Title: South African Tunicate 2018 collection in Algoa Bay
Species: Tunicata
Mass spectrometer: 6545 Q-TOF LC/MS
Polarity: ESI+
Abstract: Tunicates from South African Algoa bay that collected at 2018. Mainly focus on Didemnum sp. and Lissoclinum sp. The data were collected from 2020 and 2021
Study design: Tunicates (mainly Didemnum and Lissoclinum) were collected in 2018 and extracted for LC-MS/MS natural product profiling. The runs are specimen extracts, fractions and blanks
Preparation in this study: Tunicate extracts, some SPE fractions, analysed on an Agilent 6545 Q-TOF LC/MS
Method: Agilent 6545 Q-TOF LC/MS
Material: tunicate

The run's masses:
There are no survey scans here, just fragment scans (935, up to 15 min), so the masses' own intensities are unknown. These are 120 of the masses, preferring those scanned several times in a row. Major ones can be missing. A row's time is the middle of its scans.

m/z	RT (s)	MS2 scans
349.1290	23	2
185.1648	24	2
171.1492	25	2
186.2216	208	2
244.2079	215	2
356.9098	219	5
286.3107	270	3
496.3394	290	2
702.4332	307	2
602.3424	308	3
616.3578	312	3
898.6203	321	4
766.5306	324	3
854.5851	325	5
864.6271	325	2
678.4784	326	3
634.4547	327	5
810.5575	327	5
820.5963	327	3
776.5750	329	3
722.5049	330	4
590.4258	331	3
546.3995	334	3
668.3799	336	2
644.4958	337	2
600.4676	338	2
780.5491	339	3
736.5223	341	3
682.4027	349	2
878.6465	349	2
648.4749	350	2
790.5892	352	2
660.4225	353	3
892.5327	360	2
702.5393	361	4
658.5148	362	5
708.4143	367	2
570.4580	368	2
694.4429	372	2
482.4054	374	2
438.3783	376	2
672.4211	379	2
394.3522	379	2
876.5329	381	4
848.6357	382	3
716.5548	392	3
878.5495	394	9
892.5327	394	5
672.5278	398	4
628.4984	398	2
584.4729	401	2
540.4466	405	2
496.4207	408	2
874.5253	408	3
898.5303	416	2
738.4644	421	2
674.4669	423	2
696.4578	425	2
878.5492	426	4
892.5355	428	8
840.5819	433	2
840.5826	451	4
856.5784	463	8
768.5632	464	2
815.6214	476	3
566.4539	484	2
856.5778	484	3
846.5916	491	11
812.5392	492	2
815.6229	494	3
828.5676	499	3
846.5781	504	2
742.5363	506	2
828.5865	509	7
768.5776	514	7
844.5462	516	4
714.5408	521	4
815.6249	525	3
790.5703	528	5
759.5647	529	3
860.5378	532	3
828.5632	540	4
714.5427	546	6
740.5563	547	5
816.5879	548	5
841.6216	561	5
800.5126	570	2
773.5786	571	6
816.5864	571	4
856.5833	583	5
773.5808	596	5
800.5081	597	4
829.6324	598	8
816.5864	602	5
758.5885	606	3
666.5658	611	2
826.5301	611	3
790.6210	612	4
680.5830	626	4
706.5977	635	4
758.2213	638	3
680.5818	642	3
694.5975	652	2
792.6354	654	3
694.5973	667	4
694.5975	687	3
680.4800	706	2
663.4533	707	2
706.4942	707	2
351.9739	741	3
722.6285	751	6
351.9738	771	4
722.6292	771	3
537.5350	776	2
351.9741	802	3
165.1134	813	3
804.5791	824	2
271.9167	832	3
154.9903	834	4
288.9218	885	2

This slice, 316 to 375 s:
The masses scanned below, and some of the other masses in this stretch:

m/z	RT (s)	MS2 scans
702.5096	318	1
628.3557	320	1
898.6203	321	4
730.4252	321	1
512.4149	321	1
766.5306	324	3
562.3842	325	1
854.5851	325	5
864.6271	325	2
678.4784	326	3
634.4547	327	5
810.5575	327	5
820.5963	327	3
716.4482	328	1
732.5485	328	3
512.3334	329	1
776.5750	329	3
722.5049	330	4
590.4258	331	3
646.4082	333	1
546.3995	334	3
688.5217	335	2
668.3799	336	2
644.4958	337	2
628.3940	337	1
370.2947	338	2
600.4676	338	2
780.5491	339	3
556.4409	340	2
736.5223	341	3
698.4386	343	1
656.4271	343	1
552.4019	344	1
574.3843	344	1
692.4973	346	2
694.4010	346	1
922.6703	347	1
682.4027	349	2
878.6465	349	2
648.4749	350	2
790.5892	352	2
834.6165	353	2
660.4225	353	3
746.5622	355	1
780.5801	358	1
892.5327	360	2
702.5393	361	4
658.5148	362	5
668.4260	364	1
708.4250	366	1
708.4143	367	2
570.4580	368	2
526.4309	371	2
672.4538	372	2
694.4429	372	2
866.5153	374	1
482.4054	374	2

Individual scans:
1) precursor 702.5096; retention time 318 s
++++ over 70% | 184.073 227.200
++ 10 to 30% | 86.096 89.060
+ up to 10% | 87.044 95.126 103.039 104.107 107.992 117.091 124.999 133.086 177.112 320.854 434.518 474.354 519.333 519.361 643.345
Lipid: PC 30:2 (C38H72NO8P, [M+H]+).
Peak assignments: 86.096 C5H12N+; 124.999 C2H6O4P+; 227.200 C14H27O2+

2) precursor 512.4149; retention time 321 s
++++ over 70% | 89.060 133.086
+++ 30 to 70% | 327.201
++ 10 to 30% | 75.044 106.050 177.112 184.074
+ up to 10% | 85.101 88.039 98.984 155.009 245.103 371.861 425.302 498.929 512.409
Composition C26H58NO8+; not identified further. Estimated probability 0.99. Likely class: Organooxygen compounds.
Peak assignments: 75.044 C3H7O2+; 85.101 C6H13+; 89.060 C4H9O2+; 133.086 C6H13O3+; 177.112 C8H17O4+; 327.201 C14H31O8+

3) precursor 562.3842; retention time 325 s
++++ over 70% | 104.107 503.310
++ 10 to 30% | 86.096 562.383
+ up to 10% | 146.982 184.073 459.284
C27H58NNaO7P+; most likely C27H58NO7P as [M+Na]+. No structure assigned. Estimated probability 0.99. Likely class: Glycerophospholipids.
Peak assignments: 86.096 C5H12N+; 104.107 C5H14NO+; 459.284 C22H45NaO6P+; 503.310 C24H49NaO7P+ (C3H9N lost); 562.383 C27H58NNaO7P+ precursor

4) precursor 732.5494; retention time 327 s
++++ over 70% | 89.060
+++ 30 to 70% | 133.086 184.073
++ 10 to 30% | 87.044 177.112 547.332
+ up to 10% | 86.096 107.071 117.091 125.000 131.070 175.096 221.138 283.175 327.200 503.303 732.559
phosphatidylcholine; PC 32:1; C40H78NO8P; [M+H]+.
Peak assignments: 86.096 C5H12N+; 87.044 C4H7O2+; 131.070 C6H11O3+; 732.559 C40H79NO8P+ precursor

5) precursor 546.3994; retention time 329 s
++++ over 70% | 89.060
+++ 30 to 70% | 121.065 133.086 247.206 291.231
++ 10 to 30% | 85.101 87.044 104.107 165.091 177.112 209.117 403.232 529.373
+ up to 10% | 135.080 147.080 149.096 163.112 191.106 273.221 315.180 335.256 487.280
Composition C29H56NO8+; not identified further. Estimated probability 1.00. Likely class: Benzene and substituted derivatives.
Peak assignments: 85.101 C6H13+; 87.044 C4H7O2+; 121.065 C8H9O+; 135.080 C9H11O+; 147.080 C10H11O+; 149.096 C10H13O+; 163.112 C11H15O+; 165.091 C10H13O2+; 191.106 C12H15O2+; 209.117 C12H17O3+; 247.206 C17H27O+; 273.221 C19H29O+; 291.231 C19H31O2+; 315.180 C16H27O6+; 403.232 C20H35O8+; 529.373 C29H53O8+ (NH3 lost)

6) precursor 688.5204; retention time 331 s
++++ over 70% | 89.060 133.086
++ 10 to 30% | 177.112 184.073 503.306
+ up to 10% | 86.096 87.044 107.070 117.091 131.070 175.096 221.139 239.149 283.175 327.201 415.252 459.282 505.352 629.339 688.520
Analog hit: Polidocanol | CCCCCCCCCCCCOCCOCCOCCOCCOCCOCCOCCOCCOCCO | [M+NH4]+ | delta +88.0524 | +C4H8O2. Likely C34H70O12, observed as [M+NH4]+. Treat the relationship as a lead only.
Peak assignments: 87.044 C4H7O2+; 89.060 C4H9O2+; 107.070 C4H11O3+; 117.091 C6H13O2+; 131.070 C6H11O3+; 133.086 C6H13O3+; 175.096 C8H15O4+; 177.112 C8H17O4+; 221.139 C10H21O5+; 239.149 C10H23O6+; 283.175 C12H27O7+; 327.201 C14H31O8+; 415.252 C18H39O10+; 503.306 C22H47O12+; 688.520 C34H74NO12+ precursor

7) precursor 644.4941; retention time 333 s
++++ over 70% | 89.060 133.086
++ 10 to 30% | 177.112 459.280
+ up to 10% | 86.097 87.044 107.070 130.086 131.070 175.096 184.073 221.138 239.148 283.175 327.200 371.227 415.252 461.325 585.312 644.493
C32H70NO11+; most likely C32H66O11 as [M+NH4]+. No structure assigned. Estimated probability 0.90. Likely class: Organooxygen compounds.
Possible structures for C32H66O11 [M+NH4]+ (probability): CCCCCCCCCCCCOCCOCCOCCOCCOCCOCCOCCOCCOCCOCCO 0.37; CC(C)CC(C)CC(CC(C)C)OCCOCCOCCOCCOCCOCCOCCOCCOCCOCCO 0.06; CCCCCCCCCCC(C)OCCOCCOCCOCCOCCOCCOCCOCCOCCOCCO (in silico) 0.04; none of these 0.53
Peak assignments: 87.044 C4H7O2+; 89.060 C4H9O2+; 133.086 C6H13O3+; 177.112 C8H17O4+; 459.280 C20H43O11+; 644.493 C32H70NO11+ precursor

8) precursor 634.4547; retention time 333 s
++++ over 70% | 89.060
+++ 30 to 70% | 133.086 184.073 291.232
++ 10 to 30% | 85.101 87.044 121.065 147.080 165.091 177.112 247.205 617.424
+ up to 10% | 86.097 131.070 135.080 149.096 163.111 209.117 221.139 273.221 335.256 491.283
Putatively Nonoxynol-9 (C33H60O10, [M+NH4]+): O(CCOCCOCCOCCOCCOCCOCCO)CCOCCOc1ccc(CCCCCCCCC)cc1. Class: Phenol ethers.
Peak assignments: 85.101 C6H13+; 87.044 C4H7O2+; 89.060 C4H9O2+; 121.065 C8H9O+; 131.070 C6H11O3+; 133.086 C6H13O3+; 135.080 C9H11O+; 147.080 C10H11O+; 149.096 C10H13O+; 163.111 C11H15O+; 165.091 C10H13O2+; 177.112 C8H17O4+; 209.117 C12H17O3+; 221.139 C10H21O5+; 247.205 C17H27O+; 273.221 C19H29O+; 291.232 C19H31O2+; 335.256 C21H35O3+; 491.283 C24H43O10+; 617.424 C33H61O10+ (NH3 lost)

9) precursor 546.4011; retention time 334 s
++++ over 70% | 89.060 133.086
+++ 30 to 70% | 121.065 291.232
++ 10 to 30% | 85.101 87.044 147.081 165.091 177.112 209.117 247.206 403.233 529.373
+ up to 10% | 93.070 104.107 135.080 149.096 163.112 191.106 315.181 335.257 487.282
Composition C29H56NO8+; not identified further. Estimated probability 1.00. Likely class: Benzene and substituted derivatives.
Peak assignments: 85.101 C6H13+; 87.044 C4H7O2+; 93.070 C7H9+; 121.065 C8H9O+; 135.080 C9H11O+; 147.081 C10H11O+; 149.096 C10H13O+; 163.112 C11H15O+; 165.091 C10H13O2+; 209.117 C12H17O3+; 247.206 C17H27O+; 291.232 C19H31O2+; 315.181 C16H27O6+; 403.233 C20H35O8+; 529.373 C29H53O8+ (NH3 lost)

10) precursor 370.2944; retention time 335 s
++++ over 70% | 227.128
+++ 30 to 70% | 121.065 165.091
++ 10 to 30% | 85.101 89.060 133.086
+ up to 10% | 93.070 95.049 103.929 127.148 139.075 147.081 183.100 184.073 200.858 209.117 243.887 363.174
C21H40NO4+; most likely C21H36O4 as [M+NH4]+. No structure assigned. Estimated probability 0.99. Likely class: Phenol ethers.
Possible structures for C21H36O4 [M+NH4]+ (probability): CCCCCCC(C)(C)c1ccc(OCCOCCOCCO)cc1 0.29; none of these 0.71
Peak assignments: 85.101 C6H13+; 93.070 C7H9+; 121.065 C8H9O+; 139.075 C8H11O2+; 147.081 C10H11O+; 165.091 C10H13O2+; 227.128 C12H19O4+

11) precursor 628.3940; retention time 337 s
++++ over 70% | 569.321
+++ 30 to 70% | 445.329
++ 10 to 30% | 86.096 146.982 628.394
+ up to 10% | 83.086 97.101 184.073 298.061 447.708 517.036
C31H60NNaO8P+; most likely C31H60NO8P as [M+Na]+. No structure assigned. Estimated probability 0.99. Likely class: Glycerophospholipids.
Peak assignments: 86.096 C5H12N+; 97.101 C7H13+; 146.982 C2H5NaO4P+; 445.329 C26H46NaO4+; 569.321 C28H51NaO8P+ (C3H9N lost); 628.394 C31H60NNaO8P+ precursor

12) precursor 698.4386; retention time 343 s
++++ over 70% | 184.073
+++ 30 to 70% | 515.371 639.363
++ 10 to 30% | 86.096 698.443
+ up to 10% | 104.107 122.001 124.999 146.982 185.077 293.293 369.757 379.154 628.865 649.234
Mass differences fit C3H9N to 639.363. By mass alone: 86.096 C5H12N+.

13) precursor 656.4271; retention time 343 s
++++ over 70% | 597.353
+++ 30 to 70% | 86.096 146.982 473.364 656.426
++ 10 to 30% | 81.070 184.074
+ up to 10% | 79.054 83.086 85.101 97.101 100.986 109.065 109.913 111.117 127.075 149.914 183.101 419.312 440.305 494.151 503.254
Lipid PC 25:1 (C33H64NO8P, [M+Na]+); chains and positions are not fixed. Estimated probability 0.94.
Peak assignments: 81.070 C6H9+; 83.086 C6H11+; 86.096 C5H12N+; 97.101 C7H13+; 109.065 C7H9O+; 146.982 C2H5NaO4P+; 183.101 C10H15O3+; 419.312 C24H44NaO4+; 473.364 C30H49O4+; 597.353 C30H55NaO8P+ (C3H9N lost); 656.426 C33H64NNaO8P+ precursor

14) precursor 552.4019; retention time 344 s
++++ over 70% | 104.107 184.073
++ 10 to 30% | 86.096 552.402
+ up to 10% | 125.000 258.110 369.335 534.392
Lipid: LPC 20:0 (C28H58NO7P, [M+H]+). Branching and the place of the chain on the backbone are not determined.
Peak assignments: 86.096 C5H12N+; 104.107 C5H14NO+; 125.000 C2H6O4P+; 534.392 C28H57NO6P+ (H2O lost); 552.402 C28H59NO7P+ precursor

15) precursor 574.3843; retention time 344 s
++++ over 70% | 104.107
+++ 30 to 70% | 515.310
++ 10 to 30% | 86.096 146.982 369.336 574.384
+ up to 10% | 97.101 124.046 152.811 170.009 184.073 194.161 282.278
Appears at about the same time as scan 14, and the two masses fit one molecule, C28H58NO7P, as [M+H]+ there and [M+Na]+ here. The ion is then C28H58NNaO7P+.
Peak assignments: 86.096 C5H12N+; 104.107 C5H14NO+; 146.982 C2H5NaO4P+; 369.336 C23H45O3+; 515.310 C25H49NaO7P+ (C3H9N lost); 574.384 C28H58NNaO7P+ precursor

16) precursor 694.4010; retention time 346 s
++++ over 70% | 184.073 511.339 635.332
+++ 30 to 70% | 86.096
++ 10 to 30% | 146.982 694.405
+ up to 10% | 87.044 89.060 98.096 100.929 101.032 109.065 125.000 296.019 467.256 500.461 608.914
By mass alone: 109.065 C7H9O+, 89.060 C4H9O2+, 86.096 C5H12N+.

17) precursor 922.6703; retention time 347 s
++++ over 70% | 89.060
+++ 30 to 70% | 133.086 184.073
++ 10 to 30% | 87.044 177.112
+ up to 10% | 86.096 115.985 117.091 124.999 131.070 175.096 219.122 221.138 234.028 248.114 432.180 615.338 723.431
By mass alone: 133.086 C6H13O3+, 131.070 C6H11O3+, 89.060 C4H9O2+, 87.044 C4H7O2+, 86.096 C5H12N+. Possible markers: 133.086 (polyethylene glycol unit), 89.060 (polyethylene glycol unit).

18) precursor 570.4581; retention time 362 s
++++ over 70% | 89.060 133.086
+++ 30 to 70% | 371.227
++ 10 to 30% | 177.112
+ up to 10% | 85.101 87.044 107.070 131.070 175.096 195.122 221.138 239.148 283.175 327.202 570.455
C29H64NO9+; most likely C29H60O9 as [M+NH4]+. No structure assigned. Estimated probability 0.96. Likely class: Organooxygen compounds.
Possible structures for C29H60O9 [M+NH4]+ (probability): CCCCCCCCCCCC(C)OCCOCCOCCOCCOCCOCCOCCOCCO 0.26; CCCCCCCCCCCCCOCCOCCOCCOCCOCCOCCOCCOCCO 0.14; CCCCCCCCCCC(CC)OCCOCCOCCOCCOCCOCCOCCOCCO (in silico) 0.04; CCCCCCC(CCCCCC)OCCOCCOCCOCCOCCOCCOCCOCCO (in silico) 0.03; none of these 0.53
Peak assignments: 87.044 C4H7O2+; 89.060 C4H9O2+; 133.086 C6H13O3+; 177.112 C8H17O4+; 221.138 C10H21O5+; 371.227 C16H35O9+; 570.455 C29H64NO9+ precursor

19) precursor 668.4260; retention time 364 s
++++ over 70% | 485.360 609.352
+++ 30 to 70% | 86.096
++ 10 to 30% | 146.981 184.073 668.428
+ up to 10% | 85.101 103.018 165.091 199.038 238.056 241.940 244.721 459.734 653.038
C34H64NNaO8P+; most likely C34H64NO8P as [M+Na]+. No structure assigned. Estimated probability 0.97. Likely class: Glycerophospholipids.
Peak assignments: 86.096 C5H12N+; 146.981 C2H5NaO4P+; 609.352 C31H55NaO8P+ (C3H9N lost); 668.428 C34H64NNaO8P+ precursor

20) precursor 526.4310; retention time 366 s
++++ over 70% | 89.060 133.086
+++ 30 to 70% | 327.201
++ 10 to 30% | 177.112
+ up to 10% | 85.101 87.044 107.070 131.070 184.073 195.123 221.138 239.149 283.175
C27H60NO8+; most likely C27H56O8 as [M+NH4]+. No structure assigned. Estimated probability 0.99. Likely class: Organooxygen compounds.
Possible structures for C27H56O8 [M+NH4]+ (probability): CCCCCCCCCCCCCOCCOCCOCCOCCOCCOCCOCCO 0.19; CCCCCCCCCCCC(C)OCCOCCOCCOCCOCCOCCOCCO (in silico) 0.10; none of these 0.71
Peak assignments: 239.149 C10H23O6+; 283.175 C12H27O7+; 327.201 C14H31O8+

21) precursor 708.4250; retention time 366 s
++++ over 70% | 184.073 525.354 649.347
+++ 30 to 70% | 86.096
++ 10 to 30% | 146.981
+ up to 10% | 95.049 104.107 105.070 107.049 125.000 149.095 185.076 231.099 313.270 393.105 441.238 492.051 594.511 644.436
Ion formula probably C36H64NNaO9P+. Estimated probability 0.65.
Peak assignments: 86.096 C5H12N+; 146.981 C2H5NaO4P+; 649.347 C33H55NaO9P+ (C3H9N lost)

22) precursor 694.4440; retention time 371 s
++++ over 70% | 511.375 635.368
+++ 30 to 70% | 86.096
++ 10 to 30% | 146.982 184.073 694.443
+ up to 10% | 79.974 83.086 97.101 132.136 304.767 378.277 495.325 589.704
C36H66NNaO8P+; most likely C36H66NO8P as [M+Na]+. No structure assigned. Estimated probability 1.00. Likely class: Glycerophospholipids.
Peak assignments: 86.096 C5H12N+; 146.982 C2H5NaO4P+; 635.368 C33H57NaO8P+ (C3H9N lost); 694.443 C36H66NNaO8P+ precursor

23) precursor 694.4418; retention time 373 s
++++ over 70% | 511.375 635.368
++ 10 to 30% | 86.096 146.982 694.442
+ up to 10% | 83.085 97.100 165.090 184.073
C36H66NNaO8P+; most likely C36H66NO8P as [M+Na]+. No structure assigned. Estimated probability 1.00. Likely class: Glycerophospholipids.
Peak assignments: 86.096 C5H12N+; 146.982 C2H5NaO4P+; 635.368 C33H57NaO8P+ (C3H9N lost); 694.442 C36H66NNaO8P+ precursor

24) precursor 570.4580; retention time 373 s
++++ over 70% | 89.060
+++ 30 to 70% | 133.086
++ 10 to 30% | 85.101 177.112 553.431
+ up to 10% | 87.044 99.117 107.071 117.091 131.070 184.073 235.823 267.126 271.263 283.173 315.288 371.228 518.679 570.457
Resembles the [M+NH4]+ spectrum of Polidocanol (CCCCCCCCCCCCOCCOCCOCCOCCOCCOCCOCCOCCOCCO, m/z 600.4681); the precursor differs by -CH2O. Likely C29H60O9, observed as [M+NH4]+. The scaffold is a hypothesis.
Peak assignments: 85.101 C6H13+; 87.044 C4H7O2+; 89.060 C4H9O2+; 99.117 C7H15+; 107.071 C4H11O3+; 117.091 C6H13O2+; 131.070 C6H11O3+; 133.086 C6H13O3+; 177.112 C8H17O4+; 271.263 C17H35O2+; 371.228 C16H35O9+; 553.431 C29H61O9+ (NH3 lost); 570.457 C29H64NO9+ precursor

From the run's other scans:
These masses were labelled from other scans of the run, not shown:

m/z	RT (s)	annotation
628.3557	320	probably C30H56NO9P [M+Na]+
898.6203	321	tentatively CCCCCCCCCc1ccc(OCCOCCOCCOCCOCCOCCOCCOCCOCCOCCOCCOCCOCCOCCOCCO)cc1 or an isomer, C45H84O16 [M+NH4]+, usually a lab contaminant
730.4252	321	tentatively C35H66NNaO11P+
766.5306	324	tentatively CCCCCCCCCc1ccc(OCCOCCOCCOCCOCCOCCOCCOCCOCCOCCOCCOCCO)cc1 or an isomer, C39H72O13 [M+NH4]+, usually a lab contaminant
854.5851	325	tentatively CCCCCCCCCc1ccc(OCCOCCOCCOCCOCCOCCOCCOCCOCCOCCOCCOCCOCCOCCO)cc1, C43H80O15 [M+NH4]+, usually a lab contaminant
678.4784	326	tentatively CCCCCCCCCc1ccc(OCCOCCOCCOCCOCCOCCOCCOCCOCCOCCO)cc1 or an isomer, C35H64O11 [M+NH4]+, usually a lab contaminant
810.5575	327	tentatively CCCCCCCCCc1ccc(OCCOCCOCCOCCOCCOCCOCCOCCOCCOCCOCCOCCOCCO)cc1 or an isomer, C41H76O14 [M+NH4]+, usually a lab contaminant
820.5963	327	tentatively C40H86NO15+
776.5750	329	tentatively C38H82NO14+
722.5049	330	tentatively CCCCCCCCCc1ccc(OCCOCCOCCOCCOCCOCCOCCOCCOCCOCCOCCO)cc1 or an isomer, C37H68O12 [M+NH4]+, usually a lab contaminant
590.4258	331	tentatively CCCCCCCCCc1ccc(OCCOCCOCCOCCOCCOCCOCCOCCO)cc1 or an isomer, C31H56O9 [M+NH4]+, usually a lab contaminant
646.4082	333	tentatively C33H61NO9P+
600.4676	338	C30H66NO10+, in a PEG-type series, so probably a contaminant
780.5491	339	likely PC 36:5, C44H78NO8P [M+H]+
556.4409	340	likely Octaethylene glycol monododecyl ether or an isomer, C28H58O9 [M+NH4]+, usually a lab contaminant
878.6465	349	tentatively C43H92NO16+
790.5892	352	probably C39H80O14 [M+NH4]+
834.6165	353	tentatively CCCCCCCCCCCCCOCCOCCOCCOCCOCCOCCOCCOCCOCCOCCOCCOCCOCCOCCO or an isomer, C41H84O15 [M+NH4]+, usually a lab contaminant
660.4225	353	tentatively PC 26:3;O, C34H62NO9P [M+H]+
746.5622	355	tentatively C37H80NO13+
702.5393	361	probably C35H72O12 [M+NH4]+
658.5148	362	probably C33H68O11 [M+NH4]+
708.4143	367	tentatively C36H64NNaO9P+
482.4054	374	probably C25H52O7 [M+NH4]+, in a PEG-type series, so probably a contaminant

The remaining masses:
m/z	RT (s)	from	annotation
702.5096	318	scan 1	PC 30:2, C38H72NO8P [M+H]+
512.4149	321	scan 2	C26H58NO8+, in a PEG-type series, so probably a contaminant
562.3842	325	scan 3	probably C27H58NO7P [M+Na]+
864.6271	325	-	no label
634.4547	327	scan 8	putatively Nonoxynol-9, C33H60O10 [M+NH4]+, usually a lab contaminant
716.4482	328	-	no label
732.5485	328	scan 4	PC 32:1, C40H78NO8P [M+H]+
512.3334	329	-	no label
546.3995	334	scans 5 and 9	C29H56NO8+, in a PEG-type series, so probably a contaminant
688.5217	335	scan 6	probably C34H70O12 [M+NH4]+, in a PEG-type series, so probably a contaminant
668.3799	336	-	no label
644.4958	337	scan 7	probably C32H66O11 [M+NH4]+, in a PEG-type series, so probably a contaminant
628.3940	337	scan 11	probably C31H60NO8P [M+Na]+
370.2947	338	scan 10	probably C21H36O4 [M+NH4]+, in a PEG-type series, so probably a contaminant
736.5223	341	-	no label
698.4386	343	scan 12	no label
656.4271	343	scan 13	PC 25:1, C33H64NO8P [M+Na]+
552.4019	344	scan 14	LPC 20:0, C28H58NO7P [M+H]+
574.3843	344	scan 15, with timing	probably [M+Na]+ of the molecule that gives 552.4019 (LPC 20:0)
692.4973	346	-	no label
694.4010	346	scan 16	no label
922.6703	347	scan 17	no label
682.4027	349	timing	probably [M+Na]+ of the molecule that gives 660.4225 (tentatively PC 26:3;O)
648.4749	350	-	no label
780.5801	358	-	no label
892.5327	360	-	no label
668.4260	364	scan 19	probably C34H64NO8P [M+Na]+
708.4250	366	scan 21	tentatively C36H64NNaO9P+
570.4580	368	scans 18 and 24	probably C29H60O9 [M+NH4]+, in a PEG-type series, so probably a contaminant
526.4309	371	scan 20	probably C27H56O8 [M+NH4]+, in a PEG-type series, so probably a contaminant
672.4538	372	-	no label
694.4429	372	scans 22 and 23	probably C36H66NO8P [M+Na]+
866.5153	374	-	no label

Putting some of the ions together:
- At 344 s, 2 masses probably come from one molecule, LPC 20:0 (C28H58NO7P): 552.4019 [M+H]+ and 574.3843 [M+Na]+.
- At 353 s, 2 masses probably come from one molecule, tentatively PC 26:3;O (C34H62NO9P): 660.4225 [M+H]+ and 682.4027 [M+Na]+.